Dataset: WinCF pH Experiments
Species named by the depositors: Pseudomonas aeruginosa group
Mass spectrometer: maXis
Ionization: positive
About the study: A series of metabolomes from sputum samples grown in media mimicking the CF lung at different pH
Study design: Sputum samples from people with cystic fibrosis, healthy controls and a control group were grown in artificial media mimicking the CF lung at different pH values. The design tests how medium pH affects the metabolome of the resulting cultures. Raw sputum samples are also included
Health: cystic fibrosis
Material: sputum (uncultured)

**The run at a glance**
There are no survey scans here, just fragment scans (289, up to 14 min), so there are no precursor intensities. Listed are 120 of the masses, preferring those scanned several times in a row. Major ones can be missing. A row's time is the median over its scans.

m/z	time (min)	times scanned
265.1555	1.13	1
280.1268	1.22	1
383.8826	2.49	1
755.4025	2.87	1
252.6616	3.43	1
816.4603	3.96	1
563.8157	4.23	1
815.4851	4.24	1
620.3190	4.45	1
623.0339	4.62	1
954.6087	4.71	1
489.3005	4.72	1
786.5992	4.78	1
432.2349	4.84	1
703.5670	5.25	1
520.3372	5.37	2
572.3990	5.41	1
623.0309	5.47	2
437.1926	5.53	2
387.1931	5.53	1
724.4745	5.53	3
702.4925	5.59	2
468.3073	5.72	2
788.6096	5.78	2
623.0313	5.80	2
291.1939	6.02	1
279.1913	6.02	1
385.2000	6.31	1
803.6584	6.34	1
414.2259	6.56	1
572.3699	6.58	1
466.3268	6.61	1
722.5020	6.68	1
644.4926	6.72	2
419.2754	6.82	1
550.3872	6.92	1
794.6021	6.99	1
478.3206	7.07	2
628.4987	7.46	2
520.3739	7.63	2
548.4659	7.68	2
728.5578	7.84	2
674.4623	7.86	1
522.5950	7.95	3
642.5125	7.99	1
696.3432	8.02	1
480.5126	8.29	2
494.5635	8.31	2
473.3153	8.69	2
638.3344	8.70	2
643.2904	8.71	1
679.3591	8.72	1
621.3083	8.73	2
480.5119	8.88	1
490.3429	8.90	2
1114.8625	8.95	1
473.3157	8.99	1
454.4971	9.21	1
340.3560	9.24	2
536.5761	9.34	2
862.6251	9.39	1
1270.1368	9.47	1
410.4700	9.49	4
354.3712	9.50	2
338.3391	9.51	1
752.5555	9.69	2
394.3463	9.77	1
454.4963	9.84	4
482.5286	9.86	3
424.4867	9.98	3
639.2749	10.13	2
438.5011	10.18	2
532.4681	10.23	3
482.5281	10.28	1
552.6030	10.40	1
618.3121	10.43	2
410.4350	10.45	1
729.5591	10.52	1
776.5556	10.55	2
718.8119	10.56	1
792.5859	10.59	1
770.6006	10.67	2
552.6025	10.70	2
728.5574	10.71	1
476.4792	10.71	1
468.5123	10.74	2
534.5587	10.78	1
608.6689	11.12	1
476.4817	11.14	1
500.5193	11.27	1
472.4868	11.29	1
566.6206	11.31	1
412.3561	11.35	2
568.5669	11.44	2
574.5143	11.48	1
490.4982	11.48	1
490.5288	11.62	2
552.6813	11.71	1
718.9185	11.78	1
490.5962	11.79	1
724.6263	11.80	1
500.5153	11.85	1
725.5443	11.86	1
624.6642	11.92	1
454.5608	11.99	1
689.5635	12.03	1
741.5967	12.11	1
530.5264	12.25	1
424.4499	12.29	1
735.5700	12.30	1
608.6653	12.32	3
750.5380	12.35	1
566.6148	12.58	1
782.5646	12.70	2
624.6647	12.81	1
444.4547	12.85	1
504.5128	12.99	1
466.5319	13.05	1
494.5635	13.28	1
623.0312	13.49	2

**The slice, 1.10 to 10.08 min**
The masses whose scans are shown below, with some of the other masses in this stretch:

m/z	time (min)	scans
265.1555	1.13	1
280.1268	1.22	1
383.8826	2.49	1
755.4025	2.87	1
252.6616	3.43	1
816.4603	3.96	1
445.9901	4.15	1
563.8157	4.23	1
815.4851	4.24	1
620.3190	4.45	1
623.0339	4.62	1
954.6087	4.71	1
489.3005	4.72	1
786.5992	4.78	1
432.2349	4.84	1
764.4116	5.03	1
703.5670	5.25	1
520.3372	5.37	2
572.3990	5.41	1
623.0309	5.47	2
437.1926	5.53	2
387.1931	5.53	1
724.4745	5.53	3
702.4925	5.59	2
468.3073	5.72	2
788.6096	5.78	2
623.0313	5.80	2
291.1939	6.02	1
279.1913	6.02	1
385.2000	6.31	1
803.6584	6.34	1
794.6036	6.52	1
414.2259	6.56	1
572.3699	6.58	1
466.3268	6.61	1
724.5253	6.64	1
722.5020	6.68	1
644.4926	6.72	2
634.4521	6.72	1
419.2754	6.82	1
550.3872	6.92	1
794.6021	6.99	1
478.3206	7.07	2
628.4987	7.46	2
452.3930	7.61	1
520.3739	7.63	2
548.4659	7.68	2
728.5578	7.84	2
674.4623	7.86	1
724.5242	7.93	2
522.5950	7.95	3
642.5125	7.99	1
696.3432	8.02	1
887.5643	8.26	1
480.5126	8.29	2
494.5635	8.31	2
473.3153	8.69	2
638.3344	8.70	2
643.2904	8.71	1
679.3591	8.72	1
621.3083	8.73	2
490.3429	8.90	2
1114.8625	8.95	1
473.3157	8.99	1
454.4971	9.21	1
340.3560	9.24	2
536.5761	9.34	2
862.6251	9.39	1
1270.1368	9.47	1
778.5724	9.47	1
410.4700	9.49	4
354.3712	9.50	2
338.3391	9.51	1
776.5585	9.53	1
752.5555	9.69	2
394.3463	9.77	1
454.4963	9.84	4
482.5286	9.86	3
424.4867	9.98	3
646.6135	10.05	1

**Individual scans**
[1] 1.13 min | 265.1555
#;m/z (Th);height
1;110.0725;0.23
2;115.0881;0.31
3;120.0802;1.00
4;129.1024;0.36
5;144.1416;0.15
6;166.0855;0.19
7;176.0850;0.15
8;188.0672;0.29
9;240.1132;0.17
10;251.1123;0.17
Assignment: Small ions: 120.0802 C8H10N+. Often a marker: 120.0802 (phenylalanine immonium); isomers are possible.

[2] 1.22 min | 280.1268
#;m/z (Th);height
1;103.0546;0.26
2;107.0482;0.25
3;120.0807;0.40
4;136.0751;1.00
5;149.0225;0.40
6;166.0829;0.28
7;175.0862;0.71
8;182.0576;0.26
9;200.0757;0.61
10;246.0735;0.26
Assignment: Small ions: 120.0807 C8H10N+. Often a marker: 120.0807 (phenylalanine immonium); isomers are possible.

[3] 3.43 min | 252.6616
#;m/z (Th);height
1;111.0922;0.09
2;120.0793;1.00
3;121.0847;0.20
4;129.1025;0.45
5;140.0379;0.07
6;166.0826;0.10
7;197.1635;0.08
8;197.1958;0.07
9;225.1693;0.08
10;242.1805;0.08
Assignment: Not annotated.

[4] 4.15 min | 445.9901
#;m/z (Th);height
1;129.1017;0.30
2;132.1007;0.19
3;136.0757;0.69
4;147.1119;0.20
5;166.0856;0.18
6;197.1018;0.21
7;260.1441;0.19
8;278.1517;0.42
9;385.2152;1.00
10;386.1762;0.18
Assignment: Small ions: 147.1119 C6H15N2O2+.

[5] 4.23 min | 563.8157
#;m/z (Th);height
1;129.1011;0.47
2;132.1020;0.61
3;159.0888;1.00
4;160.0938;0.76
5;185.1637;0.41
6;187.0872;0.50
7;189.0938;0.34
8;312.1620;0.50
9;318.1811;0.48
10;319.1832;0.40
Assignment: Unknown.

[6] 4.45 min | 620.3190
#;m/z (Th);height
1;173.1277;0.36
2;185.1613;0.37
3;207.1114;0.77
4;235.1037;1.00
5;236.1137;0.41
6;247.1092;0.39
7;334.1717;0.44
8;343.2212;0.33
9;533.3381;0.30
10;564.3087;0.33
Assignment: Not annotated.

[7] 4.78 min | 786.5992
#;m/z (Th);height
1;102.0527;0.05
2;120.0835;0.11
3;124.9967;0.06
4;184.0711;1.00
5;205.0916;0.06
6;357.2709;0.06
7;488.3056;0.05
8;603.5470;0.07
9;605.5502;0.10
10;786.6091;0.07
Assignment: Ion formula probably C44H85NO8P+. This scan alone may not settle the call.

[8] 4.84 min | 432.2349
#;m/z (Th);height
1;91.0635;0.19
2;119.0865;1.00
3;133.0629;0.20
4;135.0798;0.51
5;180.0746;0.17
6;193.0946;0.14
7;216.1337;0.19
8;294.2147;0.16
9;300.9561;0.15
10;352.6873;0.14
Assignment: Ion formula probably C24H34NO6+. This scan alone may not settle the call. Some main peaks are unassigned, so the spectrum may be mixed.

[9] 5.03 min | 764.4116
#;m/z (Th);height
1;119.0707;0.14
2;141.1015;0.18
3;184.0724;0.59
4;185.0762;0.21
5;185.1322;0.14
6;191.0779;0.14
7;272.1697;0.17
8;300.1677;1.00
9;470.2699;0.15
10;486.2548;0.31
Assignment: Small ions: 119.0707 C5H11O3+.

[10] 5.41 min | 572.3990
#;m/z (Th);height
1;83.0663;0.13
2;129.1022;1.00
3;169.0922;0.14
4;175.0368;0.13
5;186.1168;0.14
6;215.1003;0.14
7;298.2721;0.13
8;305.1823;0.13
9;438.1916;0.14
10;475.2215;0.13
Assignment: No confident match or formula.

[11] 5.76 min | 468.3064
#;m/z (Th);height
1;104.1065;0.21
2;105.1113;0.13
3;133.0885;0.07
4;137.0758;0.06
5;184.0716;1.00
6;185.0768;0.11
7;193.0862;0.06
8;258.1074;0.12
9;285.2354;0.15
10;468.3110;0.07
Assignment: [M+H]+ of LPC 14:0, C22H46NO7P (rule-based lipid annotation).
Annotated peaks:
- 104.1065 C5H14NO+
- 193.0862 C11H13O3+
- 468.3110 C22H47NO7P+ precursor

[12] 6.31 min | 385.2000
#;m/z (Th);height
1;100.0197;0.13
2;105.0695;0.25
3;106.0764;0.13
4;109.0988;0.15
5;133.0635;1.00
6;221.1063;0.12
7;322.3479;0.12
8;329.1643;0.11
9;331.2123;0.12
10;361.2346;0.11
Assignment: Ion formula probably C23H29O5+. This scan alone may not settle the call. Some main peaks are unassigned, so the spectrum may be mixed.

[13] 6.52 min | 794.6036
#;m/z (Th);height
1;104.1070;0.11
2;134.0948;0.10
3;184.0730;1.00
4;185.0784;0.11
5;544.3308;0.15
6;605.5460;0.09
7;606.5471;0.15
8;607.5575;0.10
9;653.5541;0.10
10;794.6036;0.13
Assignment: Lipid: PC O-38:5 (C46H84NO7P, [M+H]+).
Annotated peaks:
- 104.1070 C5H14NO+
- 605.5460 C39H73O4+
- 606.5471 C38H72NO4+
- 794.6036 C46H85NO7P+ precursor

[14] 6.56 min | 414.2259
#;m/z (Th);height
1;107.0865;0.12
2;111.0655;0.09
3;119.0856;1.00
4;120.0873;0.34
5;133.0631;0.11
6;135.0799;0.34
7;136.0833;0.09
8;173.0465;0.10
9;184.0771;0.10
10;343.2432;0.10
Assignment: Ion formula probably C24H32NO5+.
Annotated peaks:
- 107.0865 C8H11+
- 119.0856 C9H11+
- 135.0799 C9H11O+
- 173.0465 C10H7NO2+•

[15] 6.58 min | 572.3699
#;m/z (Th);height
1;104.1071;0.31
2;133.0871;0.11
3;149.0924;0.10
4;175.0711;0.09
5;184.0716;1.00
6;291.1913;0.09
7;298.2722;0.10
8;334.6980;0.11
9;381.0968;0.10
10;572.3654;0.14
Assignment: Level 3: LPC 22:4 | C30H54NO7P | [M+H]+.
Annotated peaks:
- 104.1071 C5H14NO+
- 298.2722 C18H36NO2+
- 572.3654 C30H55NO7P+ precursor

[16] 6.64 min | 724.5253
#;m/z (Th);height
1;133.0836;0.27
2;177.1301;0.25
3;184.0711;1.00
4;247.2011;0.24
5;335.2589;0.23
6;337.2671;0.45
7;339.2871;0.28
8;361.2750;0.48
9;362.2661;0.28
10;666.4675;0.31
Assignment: Ion formula probably C41H75NO7P+. This scan alone may not settle the call.

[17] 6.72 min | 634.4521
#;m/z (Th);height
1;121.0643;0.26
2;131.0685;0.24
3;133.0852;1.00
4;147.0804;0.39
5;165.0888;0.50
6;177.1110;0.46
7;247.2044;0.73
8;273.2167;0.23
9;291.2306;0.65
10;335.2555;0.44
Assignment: Tentatively Nonoxynol-9, CCCCCCCCCc1ccc(OCCOCCOCCOCCOCCOCCOCCOCCOCCO)cc1 (C33H60O10, [M+NH4]+). Class: Phenol ethers.
Annotated peaks:
- 121.0643 C8H9O+
- 133.0852 C6H13O3+
- 147.0804 C10H11O+
- 177.1110 C8H17O4+
- 247.2044 C17H27O+
- 291.2306 C19H31O2+
- 335.2555 C21H35O3+
Ranked candidates for C33H60O10 [M+NH4]+:
- Nonoxynol-9, CCCCCCCCCc1ccc(OCCOCCOCCOCCOCCOCCOCCOCCOCCO)cc1, p=0.62
- none of these, p=0.38

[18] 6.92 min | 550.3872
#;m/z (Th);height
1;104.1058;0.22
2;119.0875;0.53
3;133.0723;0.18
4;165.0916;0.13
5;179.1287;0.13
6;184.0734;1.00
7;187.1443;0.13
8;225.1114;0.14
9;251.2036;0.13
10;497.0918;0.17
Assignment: lysophosphatidylcholine; LPC 20:1; C28H56NO7P; [M+H]+.
Annotated peaks:
- 165.0916 C10H13O2+
- 179.1287 C8H19O4+
- 225.1114 C12H17O4+

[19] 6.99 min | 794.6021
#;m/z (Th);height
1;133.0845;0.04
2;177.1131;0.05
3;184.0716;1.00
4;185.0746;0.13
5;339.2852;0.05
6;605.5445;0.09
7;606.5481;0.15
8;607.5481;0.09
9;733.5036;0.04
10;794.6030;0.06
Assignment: Lipid: PC O-38:5 (C46H84NO7P, [M+H]+).
Annotated peaks:
- 607.5481 C42H71O2+
- 794.6030 C46H85NO7P+ precursor

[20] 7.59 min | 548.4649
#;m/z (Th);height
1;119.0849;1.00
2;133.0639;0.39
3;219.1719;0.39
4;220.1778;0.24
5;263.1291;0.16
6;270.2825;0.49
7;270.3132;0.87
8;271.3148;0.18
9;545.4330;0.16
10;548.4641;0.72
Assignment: Ion formula probably C34H62NO4+. This scan alone may not settle the call.

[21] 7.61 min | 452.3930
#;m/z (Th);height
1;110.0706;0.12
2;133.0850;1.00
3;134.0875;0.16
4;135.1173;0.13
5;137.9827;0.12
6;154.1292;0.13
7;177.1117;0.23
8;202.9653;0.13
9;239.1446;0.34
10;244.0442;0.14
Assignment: Small ions: 135.1173 C10H15+, 110.0706 C5H8N3+.

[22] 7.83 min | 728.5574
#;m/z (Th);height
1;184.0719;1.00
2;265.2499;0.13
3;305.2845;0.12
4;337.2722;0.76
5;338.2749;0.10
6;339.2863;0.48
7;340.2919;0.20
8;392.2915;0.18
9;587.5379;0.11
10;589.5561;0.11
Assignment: The ion is C41H79NO7P+. Class: Glycerophospholipids.
Annotated peaks:
- 305.2845 C21H37O+
- 337.2722 C21H37O3+
- 392.2915 C20H43NO4P+
- 587.5379 C39H71O3+
- 589.5561 C39H73O3+

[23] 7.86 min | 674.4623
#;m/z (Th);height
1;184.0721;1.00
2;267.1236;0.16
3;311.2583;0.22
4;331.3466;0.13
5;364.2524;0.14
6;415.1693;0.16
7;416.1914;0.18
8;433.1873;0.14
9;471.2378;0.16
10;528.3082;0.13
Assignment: Unassigned.

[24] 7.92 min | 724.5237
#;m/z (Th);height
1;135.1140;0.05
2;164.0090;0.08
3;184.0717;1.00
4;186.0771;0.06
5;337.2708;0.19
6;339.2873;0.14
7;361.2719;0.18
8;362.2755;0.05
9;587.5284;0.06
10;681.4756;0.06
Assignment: The ion is C41H75NO7P+. Class: Glycerophospholipids. This scan alone may not settle the call.
Annotated peaks:
- 339.2873 C21H39O3+
- 361.2719 C23H37O3+

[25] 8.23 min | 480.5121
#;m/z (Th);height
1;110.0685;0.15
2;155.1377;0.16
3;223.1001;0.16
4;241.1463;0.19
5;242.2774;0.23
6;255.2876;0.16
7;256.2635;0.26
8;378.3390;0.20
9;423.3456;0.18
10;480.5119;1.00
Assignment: Ion formula probably C32H66NO+. This scan alone may not settle the call. Some main peaks are unassigned, so the spectrum may be mixed.

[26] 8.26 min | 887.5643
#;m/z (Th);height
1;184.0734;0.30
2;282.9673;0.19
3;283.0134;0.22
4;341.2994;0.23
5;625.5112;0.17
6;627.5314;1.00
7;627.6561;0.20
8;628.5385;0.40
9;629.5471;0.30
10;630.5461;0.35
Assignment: Probably PI 38:4, C47H83O13P, as [M+H]+.
Annotated peaks:
- 283.0134 C15H8O4P+
- 627.5314 C41H71O4+
- 628.5385 C41H72O4+•
- 629.5471 C41H73O4+

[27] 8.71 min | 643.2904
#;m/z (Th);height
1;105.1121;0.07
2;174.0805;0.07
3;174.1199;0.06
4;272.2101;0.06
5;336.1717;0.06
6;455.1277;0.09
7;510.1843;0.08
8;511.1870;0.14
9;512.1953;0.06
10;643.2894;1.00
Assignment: Formula only (level 4): ion C32H36FN10O4+; adduct uncertain.
Annotated peaks:
- 272.2101 C17H26N3+
- 511.1870 C28H24FN6O3+
- 643.2894 C32H36FN10O4+ precursor

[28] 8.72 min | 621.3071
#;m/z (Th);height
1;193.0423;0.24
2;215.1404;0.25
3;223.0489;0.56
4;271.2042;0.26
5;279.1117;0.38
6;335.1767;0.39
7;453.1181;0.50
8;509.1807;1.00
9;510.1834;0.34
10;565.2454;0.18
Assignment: The ion is C33H51O7P2+. This scan alone may not settle the call.

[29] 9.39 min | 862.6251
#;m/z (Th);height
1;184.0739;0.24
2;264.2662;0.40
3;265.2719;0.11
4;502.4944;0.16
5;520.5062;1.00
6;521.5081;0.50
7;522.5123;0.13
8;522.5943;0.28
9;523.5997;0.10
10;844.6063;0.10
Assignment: A weak lead: Hex2Cer 34:1;O2, C46H87NO13, [M+H]+.
Annotated peaks:
- 502.4944 C34H64NO+
- 520.5062 C34H66NO2+
- 522.5943 C36H76N+

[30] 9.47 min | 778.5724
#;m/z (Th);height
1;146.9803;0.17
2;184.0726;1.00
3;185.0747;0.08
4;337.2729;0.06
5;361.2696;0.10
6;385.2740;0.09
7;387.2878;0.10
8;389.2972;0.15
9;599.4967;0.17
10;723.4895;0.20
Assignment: C45H81NO7P+; most likely C45H80NO7P as [M+H]+. No structure assigned.
Annotated peaks:
- 337.2729 C21H37O3+
- 385.2740 C25H37O3+
- 387.2878 C25H39O3+

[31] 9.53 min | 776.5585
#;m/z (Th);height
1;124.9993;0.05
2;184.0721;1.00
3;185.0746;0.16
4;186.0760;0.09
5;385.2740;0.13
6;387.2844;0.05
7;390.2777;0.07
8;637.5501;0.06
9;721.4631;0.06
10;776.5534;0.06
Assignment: Ion formula probably C45H79NO7P+. Class: Glycerophospholipids.
Annotated peaks:
- 124.9993 C2H6O4P+
- 385.2740 C25H37O3+
- 776.5534 C45H79NO7P+ precursor

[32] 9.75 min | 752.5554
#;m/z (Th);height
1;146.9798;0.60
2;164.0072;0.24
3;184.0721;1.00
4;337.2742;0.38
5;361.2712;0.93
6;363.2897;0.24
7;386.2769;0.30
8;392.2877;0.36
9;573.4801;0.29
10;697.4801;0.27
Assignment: Ion formula probably C43H79NO7P+.
Annotated peaks:
- 337.2742 C21H37O3+
- 361.2712 C23H37O3+
- 363.2897 C23H39O3+

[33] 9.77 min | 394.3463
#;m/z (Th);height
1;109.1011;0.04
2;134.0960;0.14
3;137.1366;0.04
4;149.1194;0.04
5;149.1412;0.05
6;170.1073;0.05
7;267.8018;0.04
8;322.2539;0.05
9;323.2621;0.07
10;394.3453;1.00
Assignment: [M+H]+ of C28H43N, probably DODPA, CC(C)(C)CC(C)(C)c1ccc(Nc2ccc(C(C)(C)CC(C)(C)C)cc2)cc1.

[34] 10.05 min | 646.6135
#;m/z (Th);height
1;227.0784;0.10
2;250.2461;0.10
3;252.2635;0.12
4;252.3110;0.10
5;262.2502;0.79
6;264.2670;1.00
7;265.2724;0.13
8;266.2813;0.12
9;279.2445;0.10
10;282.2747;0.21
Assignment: Probably Cer 42:3;O2, C42H79NO3, as [M+H]+. Some main peaks are unassigned, so the spectrum may be mixed.

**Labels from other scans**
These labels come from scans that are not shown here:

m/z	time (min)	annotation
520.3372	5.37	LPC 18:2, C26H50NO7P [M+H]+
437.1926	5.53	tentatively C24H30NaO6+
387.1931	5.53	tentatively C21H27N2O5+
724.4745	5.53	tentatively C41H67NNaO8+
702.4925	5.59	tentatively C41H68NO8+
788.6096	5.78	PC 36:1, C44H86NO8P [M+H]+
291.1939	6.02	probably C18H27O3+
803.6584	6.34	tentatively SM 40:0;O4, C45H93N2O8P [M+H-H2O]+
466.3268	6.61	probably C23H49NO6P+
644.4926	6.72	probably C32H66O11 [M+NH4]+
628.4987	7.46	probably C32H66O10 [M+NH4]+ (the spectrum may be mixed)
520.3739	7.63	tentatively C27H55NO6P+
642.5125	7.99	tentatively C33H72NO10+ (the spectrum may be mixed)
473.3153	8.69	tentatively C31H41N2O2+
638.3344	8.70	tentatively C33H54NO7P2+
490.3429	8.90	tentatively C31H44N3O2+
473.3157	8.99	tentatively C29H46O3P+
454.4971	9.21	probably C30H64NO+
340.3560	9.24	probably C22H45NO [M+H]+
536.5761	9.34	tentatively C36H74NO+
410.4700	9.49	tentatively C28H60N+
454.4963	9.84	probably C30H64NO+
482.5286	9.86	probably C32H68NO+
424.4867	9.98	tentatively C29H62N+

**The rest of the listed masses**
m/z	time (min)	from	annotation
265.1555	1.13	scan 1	not assigned
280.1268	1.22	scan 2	not assigned
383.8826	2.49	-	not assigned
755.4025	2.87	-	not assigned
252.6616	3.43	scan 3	not assigned
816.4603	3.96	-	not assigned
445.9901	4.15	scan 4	not assigned
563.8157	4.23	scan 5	not assigned
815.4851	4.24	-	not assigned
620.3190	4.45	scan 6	not assigned
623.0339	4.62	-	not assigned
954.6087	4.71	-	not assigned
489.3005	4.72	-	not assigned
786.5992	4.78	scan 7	tentatively C44H85NO8P+
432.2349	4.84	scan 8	tentatively C24H34NO6+ (the spectrum may be mixed)
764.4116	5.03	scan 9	not assigned
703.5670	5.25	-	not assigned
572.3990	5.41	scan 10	not assigned
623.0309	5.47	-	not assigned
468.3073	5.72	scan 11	LPC 14:0, C22H46NO7P [M+H]+
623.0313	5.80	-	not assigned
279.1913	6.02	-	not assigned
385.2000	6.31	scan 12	tentatively C23H29O5+ (the spectrum may be mixed)
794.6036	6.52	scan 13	PC O-38:5, C46H84NO7P [M+H]+
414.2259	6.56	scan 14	tentatively C24H32NO5+
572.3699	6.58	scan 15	LPC 22:4, C30H54NO7P [M+H]+
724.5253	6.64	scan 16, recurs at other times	tentatively C41H75NO7P+ (perhaps background, or a peak's tail)
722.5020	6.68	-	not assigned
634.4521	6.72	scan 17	tentatively Nonoxynol-9, C33H60O10 [M+NH4]+, usually a lab contaminant
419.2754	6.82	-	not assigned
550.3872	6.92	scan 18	LPC 20:1, C28H56NO7P [M+H]+
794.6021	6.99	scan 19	PC O-38:5, C46H84NO7P [M+H]+
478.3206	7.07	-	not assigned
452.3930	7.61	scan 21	not assigned
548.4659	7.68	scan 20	tentatively C34H62NO4+
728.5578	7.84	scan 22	C41H79NO7P+
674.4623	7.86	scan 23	not assigned
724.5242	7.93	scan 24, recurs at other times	probably C41H75NO7P+ (perhaps background, or a peak's tail)
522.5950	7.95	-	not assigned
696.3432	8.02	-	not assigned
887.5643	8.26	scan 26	likely PI 38:4, C47H83O13P [M+H]+
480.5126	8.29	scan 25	tentatively C32H66NO+ (the spectrum may be mixed)
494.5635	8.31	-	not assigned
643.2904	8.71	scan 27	C32H36FN10O4+
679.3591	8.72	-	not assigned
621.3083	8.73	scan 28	probably C33H51O7P2+
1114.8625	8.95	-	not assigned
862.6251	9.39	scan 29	tentatively Hex2Cer 34:1;O2, C46H87NO13 [M+H]+
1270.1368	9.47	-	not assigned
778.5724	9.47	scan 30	probably C45H80NO7P [M+H]+
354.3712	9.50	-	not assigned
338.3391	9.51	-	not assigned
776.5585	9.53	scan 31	tentatively C45H79NO7P+
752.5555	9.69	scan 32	tentatively C43H79NO7P+
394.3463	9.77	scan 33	likely DODPA, C28H43N [M+H]+, usually a lab contaminant
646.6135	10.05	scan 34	likely Cer 42:3;O2, C42H79NO3 [M+H]+ (the spectrum may be mixed)